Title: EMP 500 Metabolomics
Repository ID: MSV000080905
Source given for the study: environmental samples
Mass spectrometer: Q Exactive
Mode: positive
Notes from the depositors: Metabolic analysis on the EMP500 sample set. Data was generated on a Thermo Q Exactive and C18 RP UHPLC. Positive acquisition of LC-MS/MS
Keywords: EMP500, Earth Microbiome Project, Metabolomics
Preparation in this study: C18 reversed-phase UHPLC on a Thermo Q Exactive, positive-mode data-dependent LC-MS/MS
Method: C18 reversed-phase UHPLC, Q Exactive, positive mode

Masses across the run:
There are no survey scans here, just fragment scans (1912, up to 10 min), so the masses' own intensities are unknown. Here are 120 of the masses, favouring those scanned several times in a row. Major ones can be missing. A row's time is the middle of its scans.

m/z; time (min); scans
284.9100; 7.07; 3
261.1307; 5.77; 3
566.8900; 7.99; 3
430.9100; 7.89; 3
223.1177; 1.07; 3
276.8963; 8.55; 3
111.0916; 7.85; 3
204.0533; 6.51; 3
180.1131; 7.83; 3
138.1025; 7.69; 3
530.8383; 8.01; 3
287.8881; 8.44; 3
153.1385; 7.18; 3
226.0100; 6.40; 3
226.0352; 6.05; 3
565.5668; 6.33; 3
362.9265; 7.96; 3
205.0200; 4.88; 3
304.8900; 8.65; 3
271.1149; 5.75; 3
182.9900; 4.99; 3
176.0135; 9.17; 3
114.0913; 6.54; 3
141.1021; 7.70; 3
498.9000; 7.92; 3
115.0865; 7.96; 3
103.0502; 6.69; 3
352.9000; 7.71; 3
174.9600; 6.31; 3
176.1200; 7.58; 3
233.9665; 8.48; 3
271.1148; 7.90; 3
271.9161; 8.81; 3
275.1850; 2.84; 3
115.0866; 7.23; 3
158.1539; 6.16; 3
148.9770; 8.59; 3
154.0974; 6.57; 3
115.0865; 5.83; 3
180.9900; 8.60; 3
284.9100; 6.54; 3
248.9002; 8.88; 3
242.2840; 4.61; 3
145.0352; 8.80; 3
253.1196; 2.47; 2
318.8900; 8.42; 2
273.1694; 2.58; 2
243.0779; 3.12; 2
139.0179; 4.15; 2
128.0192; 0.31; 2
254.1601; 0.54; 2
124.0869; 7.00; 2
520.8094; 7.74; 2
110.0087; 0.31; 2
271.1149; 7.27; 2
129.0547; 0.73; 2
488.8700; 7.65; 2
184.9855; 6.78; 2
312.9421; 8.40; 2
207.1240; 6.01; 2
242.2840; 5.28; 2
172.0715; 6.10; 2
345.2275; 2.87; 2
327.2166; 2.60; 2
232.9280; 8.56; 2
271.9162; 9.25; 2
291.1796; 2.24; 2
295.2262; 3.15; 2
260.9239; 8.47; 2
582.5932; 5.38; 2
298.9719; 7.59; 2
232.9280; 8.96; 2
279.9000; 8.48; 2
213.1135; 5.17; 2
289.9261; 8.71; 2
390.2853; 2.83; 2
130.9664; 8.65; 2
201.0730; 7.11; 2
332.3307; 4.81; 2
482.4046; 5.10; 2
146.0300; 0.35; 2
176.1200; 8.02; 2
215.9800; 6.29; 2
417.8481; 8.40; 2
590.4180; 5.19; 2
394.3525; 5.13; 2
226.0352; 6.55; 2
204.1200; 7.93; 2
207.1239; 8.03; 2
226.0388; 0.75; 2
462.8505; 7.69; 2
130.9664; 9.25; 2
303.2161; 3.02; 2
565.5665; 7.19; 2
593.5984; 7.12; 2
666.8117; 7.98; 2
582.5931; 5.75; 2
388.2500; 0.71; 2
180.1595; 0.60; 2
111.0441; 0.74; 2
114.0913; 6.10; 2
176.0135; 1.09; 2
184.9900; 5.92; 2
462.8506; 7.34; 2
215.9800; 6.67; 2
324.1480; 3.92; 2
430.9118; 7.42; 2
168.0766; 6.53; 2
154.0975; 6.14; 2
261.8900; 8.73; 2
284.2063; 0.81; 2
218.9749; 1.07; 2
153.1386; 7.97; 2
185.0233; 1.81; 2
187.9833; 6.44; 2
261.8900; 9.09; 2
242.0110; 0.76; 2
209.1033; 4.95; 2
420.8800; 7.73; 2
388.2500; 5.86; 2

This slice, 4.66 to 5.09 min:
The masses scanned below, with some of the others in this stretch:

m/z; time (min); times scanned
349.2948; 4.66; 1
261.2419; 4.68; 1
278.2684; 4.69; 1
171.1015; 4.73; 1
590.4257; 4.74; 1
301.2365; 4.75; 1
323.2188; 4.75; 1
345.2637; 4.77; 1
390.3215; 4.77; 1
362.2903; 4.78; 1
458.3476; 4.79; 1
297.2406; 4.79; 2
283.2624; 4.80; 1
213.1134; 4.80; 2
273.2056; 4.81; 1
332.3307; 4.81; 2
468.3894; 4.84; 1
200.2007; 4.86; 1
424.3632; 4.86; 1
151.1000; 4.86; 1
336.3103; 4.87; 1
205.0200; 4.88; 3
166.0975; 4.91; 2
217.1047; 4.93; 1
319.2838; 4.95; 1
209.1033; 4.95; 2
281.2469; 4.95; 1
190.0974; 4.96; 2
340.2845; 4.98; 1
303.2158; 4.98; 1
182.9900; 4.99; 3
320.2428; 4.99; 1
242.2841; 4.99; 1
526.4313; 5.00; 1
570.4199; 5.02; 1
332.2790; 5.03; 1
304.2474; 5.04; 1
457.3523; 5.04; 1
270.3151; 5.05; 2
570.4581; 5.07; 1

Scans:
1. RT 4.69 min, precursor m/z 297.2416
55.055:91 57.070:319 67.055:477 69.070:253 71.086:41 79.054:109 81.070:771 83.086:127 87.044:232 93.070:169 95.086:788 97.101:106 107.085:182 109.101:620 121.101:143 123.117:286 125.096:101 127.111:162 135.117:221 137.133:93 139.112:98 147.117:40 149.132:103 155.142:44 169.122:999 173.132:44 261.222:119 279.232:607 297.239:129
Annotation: Composition C18H33O3+; not identified further. Estimated probability 1.00.
Peak formulas, by exact mass: m/z 55.055 C4H7+; m/z 57.070 C4H9+; m/z 67.055 C5H7+; m/z 69.070 C5H9+; m/z 71.086 C5H11+; m/z 79.054 C6H7+; m/z 81.070 C6H9+; m/z 83.086 C6H11+; m/z 87.044 C4H7O2+; m/z 93.070 C7H9+; m/z 95.086 C7H11+; m/z 97.101 C7H13+; m/z 107.085 C8H11+; m/z 109.101 C8H13+; m/z 121.101 C9H13+; m/z 123.117 C9H15+; m/z 125.096 C8H13O+; m/z 127.111 C8H15O+; m/z 135.117 C10H15+; m/z 137.133 C10H17+; m/z 139.112 C9H15O+; m/z 147.117 C11H15+; m/z 149.132 C11H17+; m/z 155.142 C10H19O+; m/z 169.122 C10H17O2+; m/z 261.222 C18H29O+ (loss of 2 H2O); m/z 279.232 C18H31O2+ (loss of H2O)

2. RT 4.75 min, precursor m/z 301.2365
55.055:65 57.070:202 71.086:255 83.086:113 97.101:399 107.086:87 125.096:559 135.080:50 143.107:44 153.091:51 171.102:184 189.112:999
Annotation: Ion C17H33O4+, likely [M+H]+ of C17H32O4; structure open. Estimated probability 0.98. Likely class: Fatty Acyls.
Peak formulas, by exact mass: m/z 55.055 C4H7+; m/z 57.070 C4H9+; m/z 71.086 C5H11+; m/z 83.086 C6H11+; m/z 97.101 C7H13+; m/z 107.086 C8H11+; m/z 125.096 C8H13O+; m/z 135.080 C9H11O+; m/z 143.107 C8H15O2+; m/z 153.091 C9H13O2+; m/z 171.102 C9H15O3+; m/z 189.112 C9H17O4+
Ranked candidates for C17H32O4 [M+H]+: 0.09 Dibutyl nonanedioate, CCCCOC(=O)CCCCCCCC(=O)OCCCC; 0.04 bis(2-methylpropyl) nonanedioate, CC(C)COC(=O)CCCCCCCC(=O)OCC(C)C; 0.87 other

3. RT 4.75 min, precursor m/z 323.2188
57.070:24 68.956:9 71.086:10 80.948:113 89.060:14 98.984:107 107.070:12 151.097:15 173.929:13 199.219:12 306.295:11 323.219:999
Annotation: Comes out with scan 2, and the two masses fit one molecule, C17H32O4, as [M+H]+ there and [M+Na]+ here. That would make the ion C17H32NaO4+.
Peak formulas, by exact mass: m/z 57.070 C4H9+; m/z 71.086 C5H11+; m/z 107.070 C4H11O3+; m/z 151.097 C6H15O4+; m/z 323.219 precursor

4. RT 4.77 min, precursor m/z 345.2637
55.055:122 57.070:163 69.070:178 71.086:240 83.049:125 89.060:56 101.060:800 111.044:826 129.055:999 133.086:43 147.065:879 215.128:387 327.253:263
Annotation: Ion C19H37O5+, likely [M+H]+ of C19H36O5; structure open. Estimated probability 0.96.
Peak formulas, by exact mass: m/z 55.055 C4H7+; m/z 57.070 C4H9+; m/z 69.070 C5H9+; m/z 71.086 C5H11+; m/z 83.049 C5H7O+; m/z 101.060 C5H9O2+; m/z 111.044 C6H7O2+; m/z 129.055 C6H9O3+; m/z 147.065 C6H11O4+; m/z 215.128 C11H19O4+; m/z 327.253 C19H35O4+ (loss of H2O)

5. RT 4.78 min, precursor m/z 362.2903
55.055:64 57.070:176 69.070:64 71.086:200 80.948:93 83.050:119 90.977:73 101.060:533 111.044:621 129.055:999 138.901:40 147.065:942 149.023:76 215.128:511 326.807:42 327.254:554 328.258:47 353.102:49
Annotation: Elutes with scan 4, and together they fit one molecule, C19H36O5, as [M+H]+ there and [M+NH4]+ here. So this ion is probably C19H40NO5+.
Peak formulas, by exact mass: m/z 55.055 C4H7+; m/z 57.070 C4H9+; m/z 69.070 C5H9+; m/z 71.086 C5H11+; m/z 83.050 C5H7O+; m/z 101.060 C5H9O2+; m/z 111.044 C6H7O2+; m/z 129.055 C6H9O3+; m/z 147.065 C6H11O4+; m/z 327.254 C19H35O4+ (loss of H2O + NH3)

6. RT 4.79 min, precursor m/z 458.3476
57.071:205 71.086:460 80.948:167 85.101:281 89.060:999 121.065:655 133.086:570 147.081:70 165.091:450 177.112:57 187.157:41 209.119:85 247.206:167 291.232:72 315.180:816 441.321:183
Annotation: Composition C25H48NO6+; not identified further. Estimated probability 1.00. Likely class: Benzene and substituted derivatives.
Peak formulas, by exact mass: m/z 57.071 C4H9+; m/z 71.086 C5H11+; m/z 85.101 C6H13+; m/z 121.065 C8H9O+; m/z 147.081 C10H11O+; m/z 165.091 C10H13O2+; m/z 247.206 C17H27O+; m/z 315.180 C16H27O6+; m/z 441.321 C25H45O6+ (loss of NH3)

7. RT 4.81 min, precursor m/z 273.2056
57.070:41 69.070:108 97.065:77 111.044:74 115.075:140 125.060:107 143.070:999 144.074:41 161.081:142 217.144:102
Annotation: Ion C15H29O4+, likely [M+H]+ of C15H28O4; structure open. Estimated probability 0.99. Likely class: Fatty Acyls.
Peak formulas, by exact mass: m/z 57.070 C4H9+; m/z 69.070 C5H9+; m/z 97.065 C6H9O+; m/z 111.044 C6H7O2+; m/z 115.075 C6H11O2+; m/z 125.060 C7H9O2+; m/z 143.070 C7H11O3+; m/z 161.081 C7H13O4+; m/z 217.144 C11H21O4+ (loss of C4H8)
Ranked candidates for C15H28O4 [M+H]+: 0.21 dibutyl heptanedioate, CCCCOC(=O)CCCCCC(=O)OCCCC; 0.79 other

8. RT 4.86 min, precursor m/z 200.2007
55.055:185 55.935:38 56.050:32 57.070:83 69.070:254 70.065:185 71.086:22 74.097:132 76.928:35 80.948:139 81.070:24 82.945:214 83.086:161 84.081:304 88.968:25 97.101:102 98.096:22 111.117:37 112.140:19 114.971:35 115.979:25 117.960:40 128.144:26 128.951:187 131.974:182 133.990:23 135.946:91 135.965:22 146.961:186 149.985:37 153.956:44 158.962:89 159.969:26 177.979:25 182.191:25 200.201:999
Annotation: Ion C12H26NO+, likely [M+H]+ of C12H25NO; structure open. Estimated probability 0.98.
Peak formulas, by exact mass: m/z 55.055 C4H7+; m/z 56.050 C3H6N+; m/z 57.070 C4H9+; m/z 69.070 C5H9+; m/z 70.065 C4H8N+; m/z 71.086 C5H11+; m/z 74.097 C4H12N+; m/z 81.070 C6H9+; m/z 83.086 C6H11+; m/z 84.081 C5H10N+; m/z 97.101 C7H13+; m/z 98.096 C6H12N+; m/z 111.117 C8H15+ (loss of C4H11NO); m/z 128.144 C8H18N+ (loss of C4H8O); m/z 182.191 C12H24N+ (loss of H2O); m/z 200.201 precursor

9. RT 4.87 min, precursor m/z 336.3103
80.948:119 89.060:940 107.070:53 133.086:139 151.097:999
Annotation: Likely Triethylene Glycol Monododecyl Ether, CCCCCCCCCCCCOCCOCCOCCO or a close isomer (C18H38O4, [M+NH4]+). Estimated probability 0.78. Likely class: Organooxygen compounds.
Peak formulas, by exact mass: m/z 107.070 C4H11O3+; m/z 151.097 C6H15O4+

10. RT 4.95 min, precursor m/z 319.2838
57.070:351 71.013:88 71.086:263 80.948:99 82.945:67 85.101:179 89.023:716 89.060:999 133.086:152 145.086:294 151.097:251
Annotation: Comes out with scan 9, and together they fit one molecule, C18H38O4, as [M+NH4]+ there and [M+H]+ here. [M+H]+ of C18H38O4. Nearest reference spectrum Triethylene Glycol Monododecyl Ether, C(CCCCCCCCCC)COCCOCCOCCO; the fit is partial, so an isomer is as likely. Chain isomers are possible.
Peak formulas, by exact mass: m/z 57.070 C4H9+; m/z 71.086 C5H11+; m/z 85.101 C6H13+; m/z 151.097 C6H15O4+

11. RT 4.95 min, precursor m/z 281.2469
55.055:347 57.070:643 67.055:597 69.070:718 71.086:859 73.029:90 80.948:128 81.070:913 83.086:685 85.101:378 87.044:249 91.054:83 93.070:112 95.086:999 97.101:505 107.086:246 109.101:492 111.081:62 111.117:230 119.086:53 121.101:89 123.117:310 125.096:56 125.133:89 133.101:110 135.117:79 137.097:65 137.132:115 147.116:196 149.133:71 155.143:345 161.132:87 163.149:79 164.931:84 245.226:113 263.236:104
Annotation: Composition C18H33O2+; not identified further. Estimated probability 1.00.
Peak formulas, by exact mass: m/z 55.055 C4H7+; m/z 57.070 C4H9+; m/z 67.055 C5H7+; m/z 69.070 C5H9+; m/z 71.086 C5H11+; m/z 73.029 C3H5O2+; m/z 81.070 C6H9+; m/z 83.086 C6H11+; m/z 85.101 C6H13+; m/z 87.044 C4H7O2+; m/z 91.054 C7H7+; m/z 93.070 C7H9+; m/z 95.086 C7H11+; m/z 97.101 C7H13+; m/z 107.086 C8H11+; m/z 109.101 C8H13+; m/z 111.081 C7H11O+; m/z 111.117 C8H15+; m/z 119.086 C9H11+; m/z 121.101 C9H13+; m/z 123.117 C9H15+; m/z 125.096 C8H13O+; m/z 125.133 C9H17+; m/z 133.101 C10H13+; m/z 135.117 C10H15+; m/z 137.097 C9H13O+; m/z 137.132 C10H17+; m/z 147.116 C11H15+; m/z 149.133 C11H17+; m/z 155.143 C10H19O+; m/z 245.226 C18H29+ (loss of 2 H2O)

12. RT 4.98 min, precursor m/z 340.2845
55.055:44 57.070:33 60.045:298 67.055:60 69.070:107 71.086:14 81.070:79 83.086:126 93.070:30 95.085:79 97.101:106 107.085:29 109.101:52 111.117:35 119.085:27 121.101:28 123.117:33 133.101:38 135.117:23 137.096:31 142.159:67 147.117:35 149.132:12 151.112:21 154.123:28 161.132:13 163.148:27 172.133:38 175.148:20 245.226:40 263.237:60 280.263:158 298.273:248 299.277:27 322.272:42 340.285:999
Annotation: Composition C20H38NO3+; not identified further. Estimated probability 1.00.
Peak formulas, by exact mass: m/z 55.055 C4H7+; m/z 57.070 C4H9+; m/z 60.045 C2H6NO+; m/z 67.055 C5H7+; m/z 69.070 C5H9+; m/z 71.086 C5H11+; m/z 81.070 C6H9+; m/z 83.086 C6H11+; m/z 93.070 C7H9+; m/z 95.085 C7H11+; m/z 97.101 C7H13+; m/z 107.085 C8H11+; m/z 109.101 C8H13+; m/z 111.117 C8H15+; m/z 119.085 C9H11+; m/z 121.101 C9H13+; m/z 123.117 C9H15+; m/z 133.101 C10H13+; m/z 135.117 C10H15+; m/z 137.096 C9H13O+; m/z 142.159 C9H20N+; m/z 147.117 C11H15+; m/z 149.132 C11H17+; m/z 151.112 C10H15O+; m/z 154.123 C9H16NO+; m/z 161.132 C12H17+; m/z 163.148 C12H19+; m/z 172.133 C9H18NO2+; m/z 175.148 C13H19+; m/z 245.226 C18H29+; m/z 263.237 C18H31O+ (loss of C2H7NO2); m/z 280.263 C18H34NO+ (loss of C2H4O2); m/z 298.273 C18H36NO2+ (loss of C2H2O); m/z 340.285 precursor

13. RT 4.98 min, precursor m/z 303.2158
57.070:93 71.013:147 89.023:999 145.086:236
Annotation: [M+H]+ of C16H30O5; best candidate, uncertain: dibutyl 2-butoxybutanedioate, CCCCOC(=O)CC(OCCCC)C(=O)OCCCC. Estimated probability 0.60.
Peak formulas, by exact mass: m/z 57.070 C4H9+; m/z 71.013 C3H3O2+; m/z 89.023 C3H5O3+; m/z 145.086 C7H13O3+
Ranked candidates for C16H30O5 [M+H]+: 0.60 dibutyl 2-butoxybutanedioate, CCCCOC(=O)CC(OCCCC)C(=O)OCCCC; 0.09 bis(2-methylpropyl) 2-(2-methylpropoxy)butanedioate, CC(C)COC(=O)CC(OCC(C)C)C(=O)OCC(C)C; 0.31 other

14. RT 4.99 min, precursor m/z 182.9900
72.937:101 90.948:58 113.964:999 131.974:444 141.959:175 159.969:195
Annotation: Likely inorganic or metal-containing ion. Estimated probability 0.80.

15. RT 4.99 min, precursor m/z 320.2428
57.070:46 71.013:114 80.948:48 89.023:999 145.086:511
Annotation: Appears at about the same time as scan 13, and the two masses fit one molecule, C16H30O5, as [M+H]+ there and [M+NH4]+ here. [M+NH4]+ of C16H30O5; best candidate, uncertain: dibutyl 2-butoxybutanedioate, CCCCOC(=O)CC(OCCCC)C(=O)OCCCC. Estimated probability 0.54.
Peak formulas, by exact mass: m/z 57.070 C4H9+; m/z 71.013 C3H3O2+; m/z 89.023 C3H5O3+; m/z 145.086 C7H13O3+
Ranked candidates for C16H30O5 [M+NH4]+: 0.54 dibutyl 2-butoxybutanedioate, CCCCOC(=O)CC(OCCCC)C(=O)OCCCC; 0.15 bis(2-methylpropyl) 2-(2-methylpropoxy)butanedioate, CC(C)COC(=O)CC(OCC(C)C)C(=O)OCC(C)C; 0.04 bis(2-methylpropyl) 2-butoxybutanedioate, CCCCOC(CC(=O)OCC(C)C)C(=O)OCC(C)C; 0.27 other

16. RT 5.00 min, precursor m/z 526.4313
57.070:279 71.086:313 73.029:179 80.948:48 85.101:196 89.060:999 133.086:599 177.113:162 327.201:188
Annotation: [M+NH4]+ of C27H56O8; a weak lead is CCCCCCCCCCCCCOCCOCCOCCOCCOCCOCCOCCO or something close to it. Estimated probability 0.70.
Peak formulas, by exact mass: m/z 57.070 C4H9+; m/z 71.086 C5H11+; m/z 73.029 C3H5O2+; m/z 85.101 C6H13+; m/z 327.201 C14H31O8+

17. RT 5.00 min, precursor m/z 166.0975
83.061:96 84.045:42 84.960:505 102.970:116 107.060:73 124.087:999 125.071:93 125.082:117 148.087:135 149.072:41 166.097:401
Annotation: Ion C8H12N3O+, likely [M+H]+ of C8H11N3O; structure open. Estimated probability 0.87.
Peak formulas, by exact mass: m/z 83.061 C4H7N2+ (loss of C4H5NO); m/z 84.045 C4H6NO+ (loss of C4H6N2); m/z 107.060 C6H7N2+ (loss of C2H5NO); m/z 124.087 C6H10N3+ (loss of C2H2O); m/z 125.071 C6H9N2O+ (loss of C2H3N); m/z 148.087 C8H10N3+ (loss of H2O); m/z 149.072 C8H9N2O+ (loss of NH3); m/z 166.097 precursor
Ranked candidates for C8H11N3O [M+H]+: 0.08 N-(2,4-diaminophenyl)acetamide, CC(=O)Nc1ccc(N)cc1N; 0.05 CC(=O)Nc1cnc(C)nc1C (in silico); 0.03 N-(2,5-dimethylpyrimidin-4-yl)acetamide, CC(=O)Nc1nc(C)ncc1C (in silico); 0.84 other

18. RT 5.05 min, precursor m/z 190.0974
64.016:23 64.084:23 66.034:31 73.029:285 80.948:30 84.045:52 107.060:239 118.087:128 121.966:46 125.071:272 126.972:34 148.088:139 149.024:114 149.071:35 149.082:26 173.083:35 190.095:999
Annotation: Precursor loses C2H2O to 148.088. By mass alone: 107.060 C6H7N2+, 84.045 C4H6NO+, 66.034 C4H4N+. Possible markers: 84.045 (glutamate or glutamine fragment).

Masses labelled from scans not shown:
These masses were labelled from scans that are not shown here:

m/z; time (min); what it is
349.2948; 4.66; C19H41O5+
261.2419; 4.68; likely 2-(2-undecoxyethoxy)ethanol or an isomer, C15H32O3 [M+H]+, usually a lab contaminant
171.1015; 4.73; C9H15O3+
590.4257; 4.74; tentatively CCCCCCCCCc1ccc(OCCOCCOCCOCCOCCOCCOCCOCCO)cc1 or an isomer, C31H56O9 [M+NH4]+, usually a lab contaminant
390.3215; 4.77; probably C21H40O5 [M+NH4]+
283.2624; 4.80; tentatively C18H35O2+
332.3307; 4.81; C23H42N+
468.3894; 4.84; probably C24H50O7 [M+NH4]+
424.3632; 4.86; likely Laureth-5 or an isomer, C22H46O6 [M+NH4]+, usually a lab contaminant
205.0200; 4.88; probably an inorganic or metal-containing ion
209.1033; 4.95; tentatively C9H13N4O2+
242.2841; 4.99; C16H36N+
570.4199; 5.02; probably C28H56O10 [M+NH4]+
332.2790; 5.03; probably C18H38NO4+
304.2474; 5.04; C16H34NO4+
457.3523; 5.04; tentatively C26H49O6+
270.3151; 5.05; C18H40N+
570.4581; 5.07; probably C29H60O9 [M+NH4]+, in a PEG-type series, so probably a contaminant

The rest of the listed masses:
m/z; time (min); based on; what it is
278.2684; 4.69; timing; probably [M+NH4]+ of the molecule that gives 261.2419 (likely 2-(2-undecoxyethoxy)ethanol or an isomer), usually a lab contaminant
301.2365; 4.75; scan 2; probably C17H32O4 [M+H]+
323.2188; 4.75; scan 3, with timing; probably [M+Na]+ of the molecule that gives 301.2365 (C17H32O4)
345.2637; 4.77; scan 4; probably C19H36O5 [M+H]+
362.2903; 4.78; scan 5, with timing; probably [M+NH4]+ of the molecule that gives 345.2637 (C19H36O5)
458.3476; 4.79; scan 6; C25H48NO6+
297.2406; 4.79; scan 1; C18H33O3+
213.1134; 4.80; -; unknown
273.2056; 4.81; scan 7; probably C15H28O4 [M+H]+
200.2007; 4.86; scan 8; probably C12H25NO [M+H]+
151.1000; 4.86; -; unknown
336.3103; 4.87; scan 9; likely Triethylene Glycol Monododecyl Ether or an isomer, C18H38O4 [M+NH4]+, usually a lab contaminant
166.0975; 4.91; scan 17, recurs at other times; probably C8H11N3O [M+H]+ (perhaps background, or a peak's tail)
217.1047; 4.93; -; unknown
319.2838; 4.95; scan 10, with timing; probably [M+H]+ of the molecule that gives 336.3103 (likely Triethylene Glycol Monododecyl Ether or an isomer), usually a lab contaminant
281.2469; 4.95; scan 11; C18H33O2+
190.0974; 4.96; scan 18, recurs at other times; unknown (perhaps background, or a peak's tail)
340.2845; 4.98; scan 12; C20H38NO3+
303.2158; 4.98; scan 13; tentatively dibutyl 2-butoxybutanedioate, C16H30O5 [M+H]+, usually a lab contaminant
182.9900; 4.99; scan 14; probably an inorganic or metal-containing ion
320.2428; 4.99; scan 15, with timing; probably [M+NH4]+ of the molecule that gives 303.2158 (tentatively dibutyl 2-butoxybutanedioate), usually a lab contaminant
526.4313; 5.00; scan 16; tentatively CCCCCCCCCCCCCOCCOCCOCCOCCOCCOCCOCCO or an isomer, C27H56O8 [M+NH4]+, usually a lab contaminant

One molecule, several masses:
- At 4.68 min, 2 masses probably come from one molecule, likely 2-(2-undecoxyethoxy)ethanol or an isomer (C15H32O3), usually a lab contaminant: 261.2419 [M+H]+ and 278.2684 [M+NH4]+.
- At 4.75 min, 2 masses probably come from one molecule, C17H32O4: 301.2365 [M+H]+ and 323.2188 [M+Na]+.
- At 4.77 min, 2 masses probably come from one molecule, C19H36O5: 345.2637 [M+H]+ and 362.2903 [M+NH4]+.
- At 4.87 min, 2 masses probably come from one molecule, likely Triethylene Glycol Monododecyl Ether or an isomer (C18H38O4), usually a lab contaminant: 336.3103 [M+NH4]+ and 319.2838 [M+H]+.
- At 4.98 min, 2 masses probably come from one molecule, tentatively dibutyl 2-butoxybutanedioate (C16H30O5), usually a lab contaminant: 303.2158 [M+H]+ and 320.2428 [M+NH4]+.